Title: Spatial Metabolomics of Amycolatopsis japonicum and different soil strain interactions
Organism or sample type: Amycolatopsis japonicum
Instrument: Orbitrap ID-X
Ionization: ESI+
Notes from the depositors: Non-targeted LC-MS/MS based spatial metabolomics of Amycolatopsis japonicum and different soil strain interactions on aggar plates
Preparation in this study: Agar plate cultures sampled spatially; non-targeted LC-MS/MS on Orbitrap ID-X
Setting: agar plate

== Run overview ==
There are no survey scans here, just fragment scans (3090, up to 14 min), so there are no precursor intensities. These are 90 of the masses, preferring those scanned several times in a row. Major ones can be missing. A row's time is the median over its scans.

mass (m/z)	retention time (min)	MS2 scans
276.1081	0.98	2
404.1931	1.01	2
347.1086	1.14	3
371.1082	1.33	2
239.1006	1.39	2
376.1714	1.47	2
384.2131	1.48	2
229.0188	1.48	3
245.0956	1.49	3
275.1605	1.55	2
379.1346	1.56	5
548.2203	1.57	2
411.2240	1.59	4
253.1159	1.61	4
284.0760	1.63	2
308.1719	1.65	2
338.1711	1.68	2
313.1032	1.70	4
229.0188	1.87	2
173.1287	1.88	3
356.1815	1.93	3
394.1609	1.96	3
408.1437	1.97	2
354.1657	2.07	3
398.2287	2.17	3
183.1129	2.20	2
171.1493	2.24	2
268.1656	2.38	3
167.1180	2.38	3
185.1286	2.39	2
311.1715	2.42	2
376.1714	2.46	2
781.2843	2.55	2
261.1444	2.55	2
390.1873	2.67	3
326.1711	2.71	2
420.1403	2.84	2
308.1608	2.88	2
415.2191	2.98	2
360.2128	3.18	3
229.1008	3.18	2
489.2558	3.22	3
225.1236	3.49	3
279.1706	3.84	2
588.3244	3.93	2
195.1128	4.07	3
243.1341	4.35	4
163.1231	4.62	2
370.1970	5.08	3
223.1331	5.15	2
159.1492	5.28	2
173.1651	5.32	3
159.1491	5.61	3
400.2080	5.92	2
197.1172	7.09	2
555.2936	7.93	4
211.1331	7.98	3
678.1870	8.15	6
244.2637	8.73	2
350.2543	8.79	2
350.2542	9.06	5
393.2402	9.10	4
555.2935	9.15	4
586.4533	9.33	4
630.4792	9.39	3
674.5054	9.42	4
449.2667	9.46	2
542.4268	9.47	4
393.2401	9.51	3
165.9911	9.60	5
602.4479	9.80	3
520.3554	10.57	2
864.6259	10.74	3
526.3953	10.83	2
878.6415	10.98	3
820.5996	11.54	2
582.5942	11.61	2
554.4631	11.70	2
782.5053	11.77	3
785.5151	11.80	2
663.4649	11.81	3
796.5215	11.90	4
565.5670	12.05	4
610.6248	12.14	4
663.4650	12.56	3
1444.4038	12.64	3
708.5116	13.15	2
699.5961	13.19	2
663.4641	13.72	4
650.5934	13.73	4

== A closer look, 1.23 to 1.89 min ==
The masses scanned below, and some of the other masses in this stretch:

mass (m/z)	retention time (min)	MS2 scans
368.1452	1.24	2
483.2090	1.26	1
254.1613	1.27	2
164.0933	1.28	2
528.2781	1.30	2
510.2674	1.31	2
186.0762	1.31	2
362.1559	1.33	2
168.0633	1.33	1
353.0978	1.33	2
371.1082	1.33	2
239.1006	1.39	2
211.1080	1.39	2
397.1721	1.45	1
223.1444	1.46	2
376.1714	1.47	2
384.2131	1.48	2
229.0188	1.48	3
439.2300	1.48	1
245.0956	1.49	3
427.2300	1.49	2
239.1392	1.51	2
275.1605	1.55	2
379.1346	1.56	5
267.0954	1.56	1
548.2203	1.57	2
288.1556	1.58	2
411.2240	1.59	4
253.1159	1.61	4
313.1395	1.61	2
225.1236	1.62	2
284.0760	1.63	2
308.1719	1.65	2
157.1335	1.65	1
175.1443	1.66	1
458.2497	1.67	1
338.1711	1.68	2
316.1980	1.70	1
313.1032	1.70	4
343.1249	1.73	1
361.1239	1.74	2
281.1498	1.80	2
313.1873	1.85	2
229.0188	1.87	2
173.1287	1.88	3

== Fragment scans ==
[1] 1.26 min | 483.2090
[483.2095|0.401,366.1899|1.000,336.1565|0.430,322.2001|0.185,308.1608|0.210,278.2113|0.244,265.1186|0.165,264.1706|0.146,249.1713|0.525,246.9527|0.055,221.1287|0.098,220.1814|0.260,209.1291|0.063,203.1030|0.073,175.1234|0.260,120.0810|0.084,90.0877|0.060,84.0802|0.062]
Fragments with one fitting formula: 120.0810 C8H10N+, 84.0802 C5H10N+. Ranked ion formulas (unconfirmed): C21H31N4O9+ 0.21.

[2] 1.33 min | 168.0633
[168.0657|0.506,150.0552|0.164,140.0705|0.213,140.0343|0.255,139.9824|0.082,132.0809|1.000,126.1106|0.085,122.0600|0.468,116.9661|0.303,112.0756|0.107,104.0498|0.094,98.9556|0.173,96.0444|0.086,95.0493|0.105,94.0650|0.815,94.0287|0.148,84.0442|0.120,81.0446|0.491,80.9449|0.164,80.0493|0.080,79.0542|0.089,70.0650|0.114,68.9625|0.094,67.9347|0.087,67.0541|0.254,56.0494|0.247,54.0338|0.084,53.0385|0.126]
Likely formula C8H9NO3 ([M+H]+, ion C8H10NO3+). (p = 0.78).
Annotated peaks:
- 53.0385: C4H5+
- 54.0338: C3H4N+
- 56.0494: C3H6N+
- 67.0541: C5H7+
- 70.0650: C4H8N+
- 79.0542: C6H7+
- 80.0493: C5H6N+
- 84.0442: C4H6NO+
- 94.0287: C5H4NO+
- 94.0650: C6H8N+
- 95.0493: C6H7O+
- 96.0444: C5H6NO+
- 104.0498: C7H6N+
- 112.0756: C6H10NO+
- 122.0600: C7H8NO+
- 140.0343: C6H6NO3+
- 140.0705: C7H10NO2+
- 150.0552: C8H8NO2+
- 168.0657: C8H10NO3+ (precursor)

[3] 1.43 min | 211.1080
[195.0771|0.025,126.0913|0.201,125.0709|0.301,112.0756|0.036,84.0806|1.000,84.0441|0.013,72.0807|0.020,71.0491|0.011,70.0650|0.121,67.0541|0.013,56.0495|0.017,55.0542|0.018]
The ion is C10H15N2O3+. (p = 0.99).
Annotated peaks:
- 70.0650: C4H8N+
- 84.0806: C5H10N+
- 125.0709: C6H9N2O+
- 126.0913: C7H12NO+

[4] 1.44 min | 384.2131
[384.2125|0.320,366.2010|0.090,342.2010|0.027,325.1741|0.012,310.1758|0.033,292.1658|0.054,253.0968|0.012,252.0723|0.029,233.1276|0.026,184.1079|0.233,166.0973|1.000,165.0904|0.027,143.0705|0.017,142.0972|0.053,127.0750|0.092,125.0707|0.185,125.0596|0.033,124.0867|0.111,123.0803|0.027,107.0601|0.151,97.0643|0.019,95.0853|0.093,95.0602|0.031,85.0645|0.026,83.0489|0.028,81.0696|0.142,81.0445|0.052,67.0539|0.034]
Likely formula C18H29N3O6 ([M+H]+, ion C18H30N3O6+). (p = 0.97).
Annotated peaks:
- 81.0445: C4H5N2+
- 81.0696: C6H9+
- 95.0853: C7H11+
- 107.0601: C6H7N2+
- 124.0867: C6H10N3+
- 125.0707: C6H9N2O+
- 127.0750: C7H11O2+
- 142.0972: C6H12N3O+
- 166.0973: C8H12N3O+
- 184.1079: C8H14N3O2+
- 292.1658: C15H22N3O3+
- 366.2010: C18H28N3O5+
- 384.2125: C18H30N3O6+ (precursor)

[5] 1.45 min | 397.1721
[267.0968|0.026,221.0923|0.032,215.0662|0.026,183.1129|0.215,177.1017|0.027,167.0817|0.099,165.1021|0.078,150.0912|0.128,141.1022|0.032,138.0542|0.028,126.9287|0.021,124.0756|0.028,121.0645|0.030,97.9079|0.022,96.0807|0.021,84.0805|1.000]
Fragments with one fitting formula: 167.0817 C8H11N2O2+, 165.1021 C9H13N2O+, 150.0912 C9H12NO+, 84.0805 C5H10N+. Ranked ion formulas (unconfirmed): C17H25N4O7+ 0.40.

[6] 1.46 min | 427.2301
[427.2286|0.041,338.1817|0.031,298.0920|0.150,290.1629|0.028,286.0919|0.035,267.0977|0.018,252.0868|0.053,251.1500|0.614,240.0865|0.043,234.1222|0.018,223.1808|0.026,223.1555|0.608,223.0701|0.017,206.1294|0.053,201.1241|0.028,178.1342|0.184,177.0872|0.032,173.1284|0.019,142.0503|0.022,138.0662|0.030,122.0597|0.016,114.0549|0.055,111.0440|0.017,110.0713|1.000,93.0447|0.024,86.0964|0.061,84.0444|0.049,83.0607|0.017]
Likely formula C18H30N6O6 ([M+H]+, ion C18H31N6O6+). (p = 0.99). Class: Polypeptides.
Annotated peaks:
- 84.0444: C4H6NO+
- 86.0964: C5H12N+
- 110.0713: C5H8N3+
- 114.0549: C5H8NO2+
- 178.1342: C10H16N3+
- 206.1294: C11H16N3O+
- 223.1555: C11H19N4O+
- 240.0865: C11H14NO5+
- 251.1500: C12H19N4O2+
- 252.0868: C12H14NO5+
- 427.2286: C18H31N6O6+ (precursor)

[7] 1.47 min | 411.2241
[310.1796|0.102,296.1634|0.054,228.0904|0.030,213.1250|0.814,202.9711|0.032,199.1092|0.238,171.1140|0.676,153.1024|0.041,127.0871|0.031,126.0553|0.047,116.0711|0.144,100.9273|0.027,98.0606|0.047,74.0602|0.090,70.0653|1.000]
Likely formula C19H30N4O6 ([M+H]+, ion C19H31N4O6+). (p = 1.00). Class: Polypeptides.
Possible structures for C19H30N4O6 [M+H]+ (probability):
- CC(O)C(N)C(=O)N1CCCC1C(=O)N1CCCC1C(=O)N1CCCC1C(=O)O (in silico) (0.22)
- something else (0.78)
Annotated peaks:
- 70.0653: C4H8N+
- 74.0602: C3H8NO+
- 98.0606: C5H8NO+
- 116.0711: C5H10NO2+
- 126.0553: C6H8NO2+
- 153.1024: C8H13N2O+
- 199.1092: C12H13N3+•
- 213.1250: C13H15N3+•
- 310.1796: C18H22N4O+•

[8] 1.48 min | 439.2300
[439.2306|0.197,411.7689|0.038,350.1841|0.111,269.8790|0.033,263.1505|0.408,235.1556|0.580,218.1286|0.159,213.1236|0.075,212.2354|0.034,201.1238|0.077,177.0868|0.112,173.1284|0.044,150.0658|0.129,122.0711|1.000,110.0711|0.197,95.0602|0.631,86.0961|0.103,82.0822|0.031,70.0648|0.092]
Fragments with one fitting formula: 122.0711 C6H8N3+, 110.0711 C5H8N3+, 95.0602 C5H7N2+, 86.0961 C5H12N+, 70.0648 C4H8N+. Ranked ion formulas (unconfirmed): C19H31N6O6+ 0.17.

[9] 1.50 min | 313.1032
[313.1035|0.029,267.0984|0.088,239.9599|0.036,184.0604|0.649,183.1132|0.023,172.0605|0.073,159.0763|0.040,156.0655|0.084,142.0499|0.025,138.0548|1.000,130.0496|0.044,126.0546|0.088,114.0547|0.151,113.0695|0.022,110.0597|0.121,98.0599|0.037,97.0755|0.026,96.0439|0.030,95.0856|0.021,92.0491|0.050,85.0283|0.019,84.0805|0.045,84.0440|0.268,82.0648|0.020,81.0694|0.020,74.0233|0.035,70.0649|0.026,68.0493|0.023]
The ion is C13H17N2O7+. (p = 0.99). Class: Carboxylic acids and derivatives.
Annotated peaks:
- 84.0440: C4H6NO+
- 84.0805: C5H10N+
- 92.0491: C6H6N+
- 110.0597: C6H8NO+
- 114.0547: C5H8NO2+
- 126.0546: C6H8NO2+
- 130.0496: C5H8NO3+
- 138.0548: C7H8NO2+
- 156.0655: C7H10NO3+
- 159.0763: C6H11N2O3+
- 172.0605: C7H10NO4+
- 184.0604: C8H10NO4+
- 313.1035: C13H17N2O7+ (precursor)

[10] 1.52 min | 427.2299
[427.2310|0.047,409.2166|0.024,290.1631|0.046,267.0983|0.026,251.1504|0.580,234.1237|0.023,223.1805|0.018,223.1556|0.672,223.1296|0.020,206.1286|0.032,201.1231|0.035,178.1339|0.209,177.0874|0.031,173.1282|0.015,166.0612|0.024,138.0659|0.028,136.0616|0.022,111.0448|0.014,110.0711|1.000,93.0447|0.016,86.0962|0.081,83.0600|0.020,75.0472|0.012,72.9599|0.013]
Likely formula C18H30N6O6 ([M+H]+, ion C18H31N6O6+). (p = 0.99).
Annotated peaks:
- 86.0962: C5H12N+
- 110.0711: C5H8N3+
- 178.1339: C10H16N3+
- 223.1556: C11H19N4O+
- 251.1504: C12H19N4O2+
- 427.2310: C18H31N6O6+ (precursor)

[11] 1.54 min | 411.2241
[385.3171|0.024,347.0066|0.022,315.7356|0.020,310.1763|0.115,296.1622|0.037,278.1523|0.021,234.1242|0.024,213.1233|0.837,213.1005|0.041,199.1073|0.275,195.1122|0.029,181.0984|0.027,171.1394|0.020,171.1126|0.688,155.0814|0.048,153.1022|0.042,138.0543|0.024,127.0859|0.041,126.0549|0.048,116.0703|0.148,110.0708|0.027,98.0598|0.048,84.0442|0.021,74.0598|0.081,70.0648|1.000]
Likely formula C19H30N4O6 ([M+H]+, ion C19H31N4O6+). (p = 1.00).
Possible structures for C19H30N4O6 [M+H]+ (probability):
- CC(O)C(N)C(=O)N1CCCC1C(=O)N1CCCC1C(=O)N1CCCC1C(=O)O (in silico) (0.22)
- something else (0.78)
Annotated peaks:
- 70.0648: C4H8N+
- 74.0598: C3H8NO+
- 98.0598: C5H8NO+
- 116.0703: C5H10NO2+
- 126.0549: C6H8NO2+
- 127.0859: C6H11N2O+
- 153.1022: C8H13N2O+
- 155.0814: C7H11N2O2+
- 171.1126: C8H15N2O2+
- 199.1073: C9H15N2O3+
- 213.1233: C10H17N2O3+
- 310.1763: C15H24N3O4+

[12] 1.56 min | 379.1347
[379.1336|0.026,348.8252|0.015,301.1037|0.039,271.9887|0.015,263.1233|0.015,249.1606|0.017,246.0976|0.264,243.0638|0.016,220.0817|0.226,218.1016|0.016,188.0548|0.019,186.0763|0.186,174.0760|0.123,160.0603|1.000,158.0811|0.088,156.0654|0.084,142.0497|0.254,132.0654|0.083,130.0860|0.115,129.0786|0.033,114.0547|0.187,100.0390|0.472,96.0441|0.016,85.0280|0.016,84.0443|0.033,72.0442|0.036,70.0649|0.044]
Likely formula C14H22N2O10 ([M+H]+, ion C14H23N2O10+). (p = 0.98). Class: Carboxylic acids and derivatives.
Annotated peaks:
- 70.0649: C4H8N+
- 100.0390: C4H6NO2+
- 114.0547: C5H8NO2+
- 130.0860: C6H12NO2+
- 132.0654: C5H10NO3+
- 142.0497: C6H8NO3+
- 156.0654: C7H10NO3+
- 158.0811: C7H12NO3+
- 160.0603: C6H10NO4+
- 174.0760: C7H12NO4+
- 186.0763: C8H12NO4+
- 220.0817: C8H14NO6+
- 246.0976: C10H16NO6+
- 379.1336: C14H23N2O10+ (precursor)

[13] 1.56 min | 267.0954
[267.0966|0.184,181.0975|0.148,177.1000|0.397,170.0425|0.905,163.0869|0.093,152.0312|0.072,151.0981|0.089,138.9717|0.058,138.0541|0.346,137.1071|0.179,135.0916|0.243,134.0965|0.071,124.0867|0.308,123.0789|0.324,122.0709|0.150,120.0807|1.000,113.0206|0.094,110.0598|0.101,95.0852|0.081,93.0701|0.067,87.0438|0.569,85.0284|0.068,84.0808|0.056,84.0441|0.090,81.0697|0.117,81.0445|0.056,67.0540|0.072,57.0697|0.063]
The ion is C10H16N2NaO5+. This ion alone may not settle the call. (p = 0.95).
Annotated peaks:
- 57.0697: C4H9+
- 67.0540: C5H7+
- 81.0445: C4H5N2+
- 81.0697: C6H9+
- 84.0441: C4H6NO+
- 84.0808: C5H10N+
- 85.0284: C4H5O2+
- 87.0438: C4H7O2+
- 93.0701: C7H9+
- 95.0852: C7H11+
- 110.0598: C6H8NO+
- 113.0206: C3H6NaO3+
- 120.0807: C8H10N+
- 134.0965: C9H12N+
- 135.0916: C8H11N2+
- 137.1071: C8H13N2+
- 138.0541: C7H8NO2+
- 152.0312: C5H7NNaO3+
- 163.0869: C9H11N2O+
- 170.0425: C5H9NNaO4+
- 177.1000: C8H14N2NaO+
- 181.0975: C9H13N2O2+
- 267.0966: C10H16N2NaO5+ (precursor)

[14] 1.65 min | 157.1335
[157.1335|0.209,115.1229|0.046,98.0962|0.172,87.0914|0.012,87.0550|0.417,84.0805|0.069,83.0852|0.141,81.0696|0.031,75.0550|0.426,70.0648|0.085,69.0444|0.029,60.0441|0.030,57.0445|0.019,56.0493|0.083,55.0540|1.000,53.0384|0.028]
Likely formula C8H16N2O ([M+H]+, ion C8H17N2O+). (p = 0.79).
Annotated peaks:
- 55.0540: C4H7+
- 56.0493: C3H6N+
- 70.0648: C4H8N+
- 75.0550: C2H7N2O+
- 83.0852: C6H11+
- 84.0805: C5H10N+
- 87.0550: C3H7N2O+
- 98.0962: C6H12N+
- 115.1229: C6H15N2+
- 157.1335: C8H17N2O+ (precursor)

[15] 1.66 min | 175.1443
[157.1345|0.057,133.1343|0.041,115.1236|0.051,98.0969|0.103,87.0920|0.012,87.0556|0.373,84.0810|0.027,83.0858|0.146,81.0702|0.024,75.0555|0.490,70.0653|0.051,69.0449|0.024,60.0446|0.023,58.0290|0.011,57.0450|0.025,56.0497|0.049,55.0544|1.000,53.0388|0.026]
Likely formula C8H18N2O2 ([M+H]+, ion C8H19N2O2+). (p = 0.99).
Annotated peaks:
- 55.0544: C4H7+
- 56.0497: C3H6N+
- 70.0653: C4H8N+
- 75.0555: C2H7N2O+
- 83.0858: C6H11+
- 87.0556: C3H7N2O+
- 98.0969: C6H12N+
- 115.1236: C6H15N2+
- 133.1343: C6H17N2O+

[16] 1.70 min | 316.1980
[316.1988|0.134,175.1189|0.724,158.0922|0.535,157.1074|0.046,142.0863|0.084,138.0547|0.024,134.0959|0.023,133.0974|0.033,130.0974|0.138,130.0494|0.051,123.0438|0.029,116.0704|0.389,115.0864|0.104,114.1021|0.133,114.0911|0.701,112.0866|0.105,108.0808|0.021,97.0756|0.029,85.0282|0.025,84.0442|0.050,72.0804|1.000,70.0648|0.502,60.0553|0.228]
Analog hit: Arg-C5:0 | CCCCC(=O)NC(CCCNC(=N)N)C(=O)O | [M+H]+ | delta +57.0215 | +C2H3NO. Likely C13H25N5O4, observed as [M+H]+. The link is tentative.
Annotated peaks:
- 70.0648: C4H8N+
- 72.0804: C4H10N+
- 97.0756: C5H9N2+
- 112.0866: C5H10N3+
- 114.0911: C6H12NO+
- 114.1021: C5H12N3+
- 115.0864: C5H11N2O+
- 116.0704: C5H10NO2+
- 130.0974: C5H12N3O+
- 133.0974: C5H13N2O2+
- 142.0863: C7H12NO2+
- 157.1074: C6H13N4O+
- 158.0922: C6H12N3O2+
- 175.1189: C6H15N4O2+
- 316.1988: C13H26N5O4+ (precursor)

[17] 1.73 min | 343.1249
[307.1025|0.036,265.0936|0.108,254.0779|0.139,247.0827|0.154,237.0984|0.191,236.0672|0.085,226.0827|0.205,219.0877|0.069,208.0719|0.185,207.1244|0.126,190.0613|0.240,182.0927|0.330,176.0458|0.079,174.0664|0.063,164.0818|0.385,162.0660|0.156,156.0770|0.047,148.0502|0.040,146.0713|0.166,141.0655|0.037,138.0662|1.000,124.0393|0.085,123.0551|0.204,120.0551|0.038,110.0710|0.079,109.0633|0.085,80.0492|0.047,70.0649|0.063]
Likely formula C13H18N4O7 ([M+H]+, ion C13H19N4O7+). (p = 0.94).
Annotated peaks:
- 70.0649: C4H8N+
- 80.0492: C5H6N+
- 110.0710: C5H8N3+
- 123.0551: C6H7N2O+
- 124.0393: C6H6NO2+
- 138.0662: C6H8N3O+
- 146.0713: C8H8N3+
- 156.0770: C6H10N3O2+
- 162.0660: C8H8N3O+
- 164.0818: C8H10N3O+
- 174.0664: C9H8N3O+
- 176.0458: C8H6N3O2+
- 182.0927: C8H12N3O2+
- 190.0613: C9H8N3O2+
- 207.1244: C10H15N4O+
- 208.0719: C9H10N3O3+
- 219.0877: C10H11N4O2+
- 226.0827: C9H12N3O4+
- 236.0672: C10H10N3O4+
- 237.0984: C10H13N4O3+
- 247.0827: C11H11N4O3+
- 265.0936: C11H13N4O4+

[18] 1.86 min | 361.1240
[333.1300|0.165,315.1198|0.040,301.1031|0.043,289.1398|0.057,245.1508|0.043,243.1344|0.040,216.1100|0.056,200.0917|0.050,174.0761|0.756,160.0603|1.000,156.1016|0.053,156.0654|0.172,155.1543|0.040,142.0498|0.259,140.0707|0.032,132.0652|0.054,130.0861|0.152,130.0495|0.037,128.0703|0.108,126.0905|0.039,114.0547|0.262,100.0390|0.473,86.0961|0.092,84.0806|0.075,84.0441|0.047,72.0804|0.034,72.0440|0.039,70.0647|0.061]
Level 4: C14H20N2O9 | [M+H]+.
Annotated peaks:
- 70.0647: C4H8N+
- 84.0441: C4H6NO+
- 84.0806: C5H10N+
- 86.0961: C5H12N+
- 100.0390: C4H6NO2+
- 114.0547: C5H8NO2+
- 128.0703: C6H10NO2+
- 130.0861: C6H12NO2+
- 132.0652: C5H10NO3+
- 142.0498: C6H8NO3+
- 156.0654: C7H10NO3+
- 156.1016: C8H14NO2+
- 160.0603: C6H10NO4+
- 174.0761: C7H12NO4+
- 200.0917: C9H14NO4+
- 289.1398: C12H21N2O6+
- 301.1031: C12H17N2O7+
- 333.1300: C13H21N2O8+

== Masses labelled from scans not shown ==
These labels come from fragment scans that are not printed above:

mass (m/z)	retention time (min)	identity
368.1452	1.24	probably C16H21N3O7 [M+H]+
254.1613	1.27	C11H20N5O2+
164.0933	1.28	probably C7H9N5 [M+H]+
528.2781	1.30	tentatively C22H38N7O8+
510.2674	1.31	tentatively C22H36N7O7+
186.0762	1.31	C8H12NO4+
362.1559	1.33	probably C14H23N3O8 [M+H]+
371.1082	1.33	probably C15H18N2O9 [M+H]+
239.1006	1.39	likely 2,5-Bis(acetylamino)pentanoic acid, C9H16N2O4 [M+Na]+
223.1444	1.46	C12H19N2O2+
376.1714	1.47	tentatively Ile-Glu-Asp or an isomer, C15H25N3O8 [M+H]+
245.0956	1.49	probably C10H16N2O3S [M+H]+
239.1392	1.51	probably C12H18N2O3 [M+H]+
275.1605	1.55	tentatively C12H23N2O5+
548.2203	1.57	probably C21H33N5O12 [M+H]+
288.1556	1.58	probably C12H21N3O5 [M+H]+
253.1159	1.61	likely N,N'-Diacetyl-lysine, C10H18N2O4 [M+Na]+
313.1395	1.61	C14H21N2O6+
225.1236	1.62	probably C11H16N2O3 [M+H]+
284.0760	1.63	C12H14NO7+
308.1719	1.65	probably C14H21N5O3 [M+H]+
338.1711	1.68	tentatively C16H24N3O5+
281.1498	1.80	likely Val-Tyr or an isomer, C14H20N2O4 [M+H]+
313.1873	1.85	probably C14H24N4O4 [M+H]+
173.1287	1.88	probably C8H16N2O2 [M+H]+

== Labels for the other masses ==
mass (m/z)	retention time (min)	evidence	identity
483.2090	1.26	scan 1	unknown
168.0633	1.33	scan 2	probably C8H9NO3 [M+H]+
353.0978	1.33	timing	probably [M+H-H2O]+ of the molecule that gives 371.1082 (C15H18N2O9)
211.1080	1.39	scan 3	C10H15N2O3+
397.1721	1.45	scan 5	unknown
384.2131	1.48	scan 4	probably C18H29N3O6 [M+H]+
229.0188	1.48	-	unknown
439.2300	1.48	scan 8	unknown
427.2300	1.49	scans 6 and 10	probably C18H30N6O6 [M+H]+
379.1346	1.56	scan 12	probably C14H22N2O10 [M+H]+
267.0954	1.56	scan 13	probably C10H16N2NaO5+
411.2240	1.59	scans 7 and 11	probably C19H30N4O6 [M+H]+
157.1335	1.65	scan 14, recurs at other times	probably C8H16N2O [M+H]+ (perhaps background, or a peak's tail)
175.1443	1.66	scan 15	probably C8H18N2O2 [M+H]+
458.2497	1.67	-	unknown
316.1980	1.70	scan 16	probably C13H25N5O4 [M+H]+
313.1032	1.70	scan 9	C13H17N2O7+
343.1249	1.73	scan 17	probably C13H18N4O7 [M+H]+
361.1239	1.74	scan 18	probably C14H20N2O9 [M+H]+
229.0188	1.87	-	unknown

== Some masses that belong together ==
- At 1.33 min, 2 masses probably come from one molecule, C15H18N2O9: 371.1082 [M+H]+ and 353.0978 [M+H-H2O]+.